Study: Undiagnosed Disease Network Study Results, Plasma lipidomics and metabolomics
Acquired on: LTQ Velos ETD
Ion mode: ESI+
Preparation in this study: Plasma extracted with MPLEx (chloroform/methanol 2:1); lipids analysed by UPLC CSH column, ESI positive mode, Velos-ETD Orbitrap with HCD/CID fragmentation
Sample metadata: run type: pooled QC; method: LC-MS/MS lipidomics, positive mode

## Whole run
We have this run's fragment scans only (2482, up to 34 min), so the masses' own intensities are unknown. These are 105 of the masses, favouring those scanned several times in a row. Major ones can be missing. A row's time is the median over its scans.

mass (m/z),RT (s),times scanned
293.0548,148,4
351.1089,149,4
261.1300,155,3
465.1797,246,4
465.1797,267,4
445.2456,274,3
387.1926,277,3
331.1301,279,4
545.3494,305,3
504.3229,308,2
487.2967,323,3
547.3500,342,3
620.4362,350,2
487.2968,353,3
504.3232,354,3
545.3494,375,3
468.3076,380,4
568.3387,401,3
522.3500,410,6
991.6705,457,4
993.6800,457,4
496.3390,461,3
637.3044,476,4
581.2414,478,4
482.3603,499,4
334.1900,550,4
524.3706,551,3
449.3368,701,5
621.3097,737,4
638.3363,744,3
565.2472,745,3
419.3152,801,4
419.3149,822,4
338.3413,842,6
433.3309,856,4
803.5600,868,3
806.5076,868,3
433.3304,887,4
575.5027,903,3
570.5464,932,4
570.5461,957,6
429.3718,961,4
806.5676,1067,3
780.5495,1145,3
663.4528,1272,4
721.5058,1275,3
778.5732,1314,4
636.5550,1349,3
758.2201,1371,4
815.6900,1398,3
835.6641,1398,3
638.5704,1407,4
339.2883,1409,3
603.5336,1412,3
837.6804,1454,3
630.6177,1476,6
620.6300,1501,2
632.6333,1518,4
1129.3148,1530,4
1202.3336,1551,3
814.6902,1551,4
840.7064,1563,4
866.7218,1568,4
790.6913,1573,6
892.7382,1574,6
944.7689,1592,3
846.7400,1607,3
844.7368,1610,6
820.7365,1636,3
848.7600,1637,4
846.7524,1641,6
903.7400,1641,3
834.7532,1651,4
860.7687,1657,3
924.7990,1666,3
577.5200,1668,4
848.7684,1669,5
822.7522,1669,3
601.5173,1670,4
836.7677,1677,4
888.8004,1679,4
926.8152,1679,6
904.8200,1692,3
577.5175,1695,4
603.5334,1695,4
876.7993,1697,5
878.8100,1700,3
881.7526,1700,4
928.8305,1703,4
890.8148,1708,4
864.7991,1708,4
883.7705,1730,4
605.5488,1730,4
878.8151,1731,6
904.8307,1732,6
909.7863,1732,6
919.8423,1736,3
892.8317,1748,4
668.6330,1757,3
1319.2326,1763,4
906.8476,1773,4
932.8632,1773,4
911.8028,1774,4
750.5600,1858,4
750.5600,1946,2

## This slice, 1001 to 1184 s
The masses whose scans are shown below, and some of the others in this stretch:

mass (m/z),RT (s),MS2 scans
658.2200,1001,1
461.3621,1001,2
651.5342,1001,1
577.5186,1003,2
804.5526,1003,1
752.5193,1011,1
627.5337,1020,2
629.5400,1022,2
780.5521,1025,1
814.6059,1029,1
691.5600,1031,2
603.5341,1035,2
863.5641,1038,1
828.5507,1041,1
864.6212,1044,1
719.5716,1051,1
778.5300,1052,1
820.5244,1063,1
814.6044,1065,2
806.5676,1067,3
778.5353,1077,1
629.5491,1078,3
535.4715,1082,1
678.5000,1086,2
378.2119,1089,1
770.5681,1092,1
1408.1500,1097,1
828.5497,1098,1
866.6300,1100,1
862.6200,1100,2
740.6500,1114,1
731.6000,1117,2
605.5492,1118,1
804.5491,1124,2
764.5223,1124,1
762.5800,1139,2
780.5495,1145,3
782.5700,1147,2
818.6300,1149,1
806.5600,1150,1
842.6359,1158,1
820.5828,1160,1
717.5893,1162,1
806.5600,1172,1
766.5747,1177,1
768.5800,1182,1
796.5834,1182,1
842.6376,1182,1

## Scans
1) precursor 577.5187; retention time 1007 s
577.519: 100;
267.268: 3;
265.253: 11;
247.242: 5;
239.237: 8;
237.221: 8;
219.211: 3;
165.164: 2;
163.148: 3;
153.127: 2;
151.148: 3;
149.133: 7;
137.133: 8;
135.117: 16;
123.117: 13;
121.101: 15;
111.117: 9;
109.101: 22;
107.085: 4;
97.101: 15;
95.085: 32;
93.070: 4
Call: Ion formula C37H69O4+; adduct and structure open. Likely class: Glycerolipids.
Fragment ions: 577.519 C37H69O4+ precursor | 267.268 C18H35O+ | 265.253 C18H33O+ | 247.242 C18H31+ | 239.237 C16H31O+ | 237.221 C16H29O+ | 219.211 C16H27+ | 165.164 C12H21+ | 163.148 C12H19+ | 153.127 C10H17O+ | 151.148 C11H19+ | 149.133 C11H17+ | 137.133 C10H17+ | 135.117 C10H15+ | 123.117 C9H15+ | 121.101 C9H13+ | 111.117 C8H15+ | 109.101 C8H13+ | 107.085 C8H11+ | 97.101 C7H13+ | 95.085 C7H11+ | 93.070 C7H9+

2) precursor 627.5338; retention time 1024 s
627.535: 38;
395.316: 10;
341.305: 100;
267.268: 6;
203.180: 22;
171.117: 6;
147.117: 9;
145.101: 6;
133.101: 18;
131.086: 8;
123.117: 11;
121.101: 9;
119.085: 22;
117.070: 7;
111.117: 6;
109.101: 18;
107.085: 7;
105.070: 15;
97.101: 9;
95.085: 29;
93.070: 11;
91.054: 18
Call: Ion formula C41H71O4+; adduct and structure open. Likely class: Glycerolipids.
Fragment ions: 627.535 C41H71O4+ precursor | 395.316 C24H43O4+ | 341.305 C21H41O3+ | 267.268 C18H35O+ | 203.180 C15H23+ | 171.117 C13H15+ | 147.117 C11H15+ | 145.101 C11H13+ | 133.101 C10H13+ | 131.086 C10H11+ | 123.117 C9H15+ | 121.101 C9H13+ | 119.085 C9H11+ | 117.070 C9H9+ | 111.117 C8H15+ | 109.101 C8H13+ | 107.085 C8H11+ | 105.070 C8H9+ | 97.101 C7H13+ | 95.085 C7H11+ | 93.070 C7H9+ | 91.054 C7H7+

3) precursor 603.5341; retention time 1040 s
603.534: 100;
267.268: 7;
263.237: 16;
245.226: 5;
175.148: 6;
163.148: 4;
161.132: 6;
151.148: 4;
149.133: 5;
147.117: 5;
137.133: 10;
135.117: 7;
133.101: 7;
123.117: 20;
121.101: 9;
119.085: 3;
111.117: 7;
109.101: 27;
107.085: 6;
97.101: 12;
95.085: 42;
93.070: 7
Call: Ion C39H71O4+, likely [M+H-H2O]+ of C39H72O5; structure open. Likely class: Glycerolipids.
Fragment ions: 603.534 C39H71O4+ precursor | 267.268 C18H35O+ | 263.237 C18H31O+ | 245.226 C18H29+ | 175.148 C13H19+ | 163.148 C12H19+ | 161.132 C12H17+ | 151.148 C11H19+ | 149.133 C11H17+ | 147.117 C11H15+ | 137.133 C10H17+ | 135.117 C10H15+ | 133.101 C10H13+ | 123.117 C9H15+ | 121.101 C9H13+ | 119.085 C9H11+ | 111.117 C8H15+ | 109.101 C8H13+ | 107.085 C8H11+ | 97.101 C7H13+ | 95.085 C7H11+ | 93.070 C7H9+

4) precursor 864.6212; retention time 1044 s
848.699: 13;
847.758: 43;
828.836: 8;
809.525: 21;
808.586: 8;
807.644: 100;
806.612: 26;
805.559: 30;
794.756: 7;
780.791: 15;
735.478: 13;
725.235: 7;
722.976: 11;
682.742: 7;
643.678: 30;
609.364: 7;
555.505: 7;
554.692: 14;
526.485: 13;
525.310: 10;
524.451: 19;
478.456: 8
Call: Tentative composition C46H90NO11S+. A better scan would help confirm this.

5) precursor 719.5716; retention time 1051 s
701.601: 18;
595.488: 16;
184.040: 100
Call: Tentative composition C39H80N2O7P+. A better scan would help confirm this.

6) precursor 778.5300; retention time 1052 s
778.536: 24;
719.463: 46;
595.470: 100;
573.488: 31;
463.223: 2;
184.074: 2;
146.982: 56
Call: Tentative composition C42H78NNaO8P+. Likely class: Glycerophospholipids.
Fragment ions: 778.536 C42H78NNaO8P+ precursor | 719.463 C39H69NaO8P+ (C3H9N lost) | 573.488 C37H65O4+ | 146.982 C2H5NaO4P+

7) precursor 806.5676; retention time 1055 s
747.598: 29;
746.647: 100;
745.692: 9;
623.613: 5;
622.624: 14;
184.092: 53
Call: Tentative composition C46H81NO8P+. A better scan would help confirm this. Much of the strong signal is not assigned to this ion.

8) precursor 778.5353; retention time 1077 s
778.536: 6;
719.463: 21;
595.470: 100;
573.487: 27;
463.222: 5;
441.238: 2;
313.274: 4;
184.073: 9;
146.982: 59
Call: Tentative composition C42H78NNaO8P+. Likely class: Glycerophospholipids.
Fragment ions: 778.536 C42H78NNaO8P+ precursor | 719.463 C39H69NaO8P+ (C3H9N lost) | 573.487 C37H65O4+ | 463.222 C23H37NaO6P+ | 313.274 C19H37O3+ | 146.982 C2H5NaO4P+

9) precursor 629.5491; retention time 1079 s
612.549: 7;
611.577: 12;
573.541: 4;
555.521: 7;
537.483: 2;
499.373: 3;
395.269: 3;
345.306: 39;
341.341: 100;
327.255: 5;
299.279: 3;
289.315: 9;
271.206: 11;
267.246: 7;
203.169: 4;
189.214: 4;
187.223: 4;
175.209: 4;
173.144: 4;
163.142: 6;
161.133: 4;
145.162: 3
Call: Tentative composition C41H73O4+.
Fragment ions: 341.341 C22H45O2+ | 271.206 C19H27O+ | 161.133 C12H17+

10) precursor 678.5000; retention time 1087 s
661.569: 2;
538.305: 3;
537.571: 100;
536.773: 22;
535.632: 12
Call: Reads as inorganic or metal-containing ion.

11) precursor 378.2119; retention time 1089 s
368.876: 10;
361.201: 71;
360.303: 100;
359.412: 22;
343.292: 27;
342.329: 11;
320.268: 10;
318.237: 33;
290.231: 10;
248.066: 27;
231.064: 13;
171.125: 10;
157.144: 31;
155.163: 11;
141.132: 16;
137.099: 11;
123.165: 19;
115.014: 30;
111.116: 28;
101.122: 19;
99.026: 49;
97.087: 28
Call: Small ions: 157.144 C7H17N4+.

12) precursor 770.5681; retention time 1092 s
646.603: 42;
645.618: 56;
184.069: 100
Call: Tentative composition C43H81NO8P+. Much of the strong signal is not assigned to this ion.

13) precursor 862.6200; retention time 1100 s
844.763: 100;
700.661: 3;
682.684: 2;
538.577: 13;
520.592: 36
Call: Tentative composition C46H88NO13+. A better scan would help confirm this. Much of the strong signal is not assigned to this ion.

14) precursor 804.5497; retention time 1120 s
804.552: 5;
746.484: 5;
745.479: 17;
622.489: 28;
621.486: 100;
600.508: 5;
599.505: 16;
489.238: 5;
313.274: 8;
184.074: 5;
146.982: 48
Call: Ion C44H80NNaO8P+, likely [M+Na]+ of C44H80NO8P; structure open. Likely class: Glycerophospholipids.
Fragment ions: 804.552 C44H80NNaO8P+ precursor | 745.479 C41H71NaO8P+ (C3H9N lost) | 599.505 C39H67O4+ | 489.238 C25H39NaO6P+ | 313.274 C19H37O3+ | 146.982 C2H5NaO4P+

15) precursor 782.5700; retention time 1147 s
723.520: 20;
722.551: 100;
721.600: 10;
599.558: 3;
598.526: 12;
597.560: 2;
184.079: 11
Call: Tentative composition C44H81NO8P+. A better scan would help confirm this.

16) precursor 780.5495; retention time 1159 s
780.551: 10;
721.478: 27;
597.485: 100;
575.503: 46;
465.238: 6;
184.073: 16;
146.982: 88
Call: Ion C42H80NNaO8P+, likely [M+Na]+ of C42H80NO8P; structure open. Likely class: Glycerophospholipids.
Fragment ions: 780.551 C42H80NNaO8P+ precursor | 721.478 C39H71NaO8P+ (C3H9N lost) | 575.503 C37H67O4+ | 465.238 C23H39NaO6P+ | 146.982 C2H5NaO4P+

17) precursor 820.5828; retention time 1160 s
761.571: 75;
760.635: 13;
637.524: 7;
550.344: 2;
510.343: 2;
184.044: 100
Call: Tentative composition C47H83NO8P+.
Fragment ions: 761.571 C45H80NO6P+•

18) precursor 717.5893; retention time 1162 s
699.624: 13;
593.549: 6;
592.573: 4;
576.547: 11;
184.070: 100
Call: Tentative composition C40H82N2O6P+. A better scan would help confirm this.

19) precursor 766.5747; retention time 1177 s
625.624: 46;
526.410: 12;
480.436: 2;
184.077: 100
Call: Tentative composition C44H81NO7P+.

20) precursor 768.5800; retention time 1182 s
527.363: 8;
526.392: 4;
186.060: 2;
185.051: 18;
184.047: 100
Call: Tentative composition C44H81NO7P+. What was isolated is the M+2 isotope of that ion.

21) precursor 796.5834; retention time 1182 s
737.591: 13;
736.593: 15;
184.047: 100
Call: Tentative composition C45H83NO8P+. A better scan would help confirm this. Much of the strong signal is not assigned to this ion.

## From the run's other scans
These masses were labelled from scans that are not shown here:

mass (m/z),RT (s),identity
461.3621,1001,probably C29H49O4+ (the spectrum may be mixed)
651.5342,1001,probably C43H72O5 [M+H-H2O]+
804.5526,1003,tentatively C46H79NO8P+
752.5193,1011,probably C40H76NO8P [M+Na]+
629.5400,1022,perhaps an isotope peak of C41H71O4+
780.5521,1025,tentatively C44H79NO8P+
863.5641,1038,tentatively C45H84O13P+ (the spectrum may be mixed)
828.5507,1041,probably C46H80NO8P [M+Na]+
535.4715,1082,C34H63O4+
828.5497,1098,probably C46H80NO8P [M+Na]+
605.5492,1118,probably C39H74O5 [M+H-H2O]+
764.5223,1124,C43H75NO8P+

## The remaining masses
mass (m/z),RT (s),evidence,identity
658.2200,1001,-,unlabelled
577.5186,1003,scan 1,C37H69O4+
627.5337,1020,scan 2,C41H71O4+
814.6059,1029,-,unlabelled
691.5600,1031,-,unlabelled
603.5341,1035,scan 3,probably C39H72O5 [M+H-H2O]+
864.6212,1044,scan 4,tentatively C46H90NO11S+
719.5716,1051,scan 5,tentatively C39H80N2O7P+
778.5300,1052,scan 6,tentatively C42H78NNaO8P+
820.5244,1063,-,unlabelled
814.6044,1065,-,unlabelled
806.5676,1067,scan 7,tentatively C46H81NO8P+ (the spectrum may be mixed)
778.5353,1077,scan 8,tentatively C42H78NNaO8P+
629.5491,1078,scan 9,tentatively C41H73O4+
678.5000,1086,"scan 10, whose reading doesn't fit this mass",unlabelled
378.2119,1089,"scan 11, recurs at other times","unlabelled (perhaps background, or a peak's tail)"
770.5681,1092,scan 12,tentatively C43H81NO8P+ (the spectrum may be mixed)
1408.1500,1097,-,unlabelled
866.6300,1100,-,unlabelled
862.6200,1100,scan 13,tentatively C46H88NO13+ (the spectrum may be mixed)
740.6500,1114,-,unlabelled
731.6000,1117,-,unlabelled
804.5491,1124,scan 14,probably C44H80NO8P [M+Na]+
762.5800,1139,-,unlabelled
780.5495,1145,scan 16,probably C42H80NO8P [M+Na]+
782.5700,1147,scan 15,tentatively C44H81NO8P+
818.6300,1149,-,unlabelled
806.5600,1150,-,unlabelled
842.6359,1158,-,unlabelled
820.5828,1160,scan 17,tentatively C47H83NO8P+
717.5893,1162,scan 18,tentatively C40H82N2O6P+
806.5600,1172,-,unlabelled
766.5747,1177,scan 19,tentatively C44H81NO7P+
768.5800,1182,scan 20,perhaps an isotope peak of C44H81NO7P+
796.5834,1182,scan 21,tentatively C45H83NO8P+ (the spectrum may be mixed)
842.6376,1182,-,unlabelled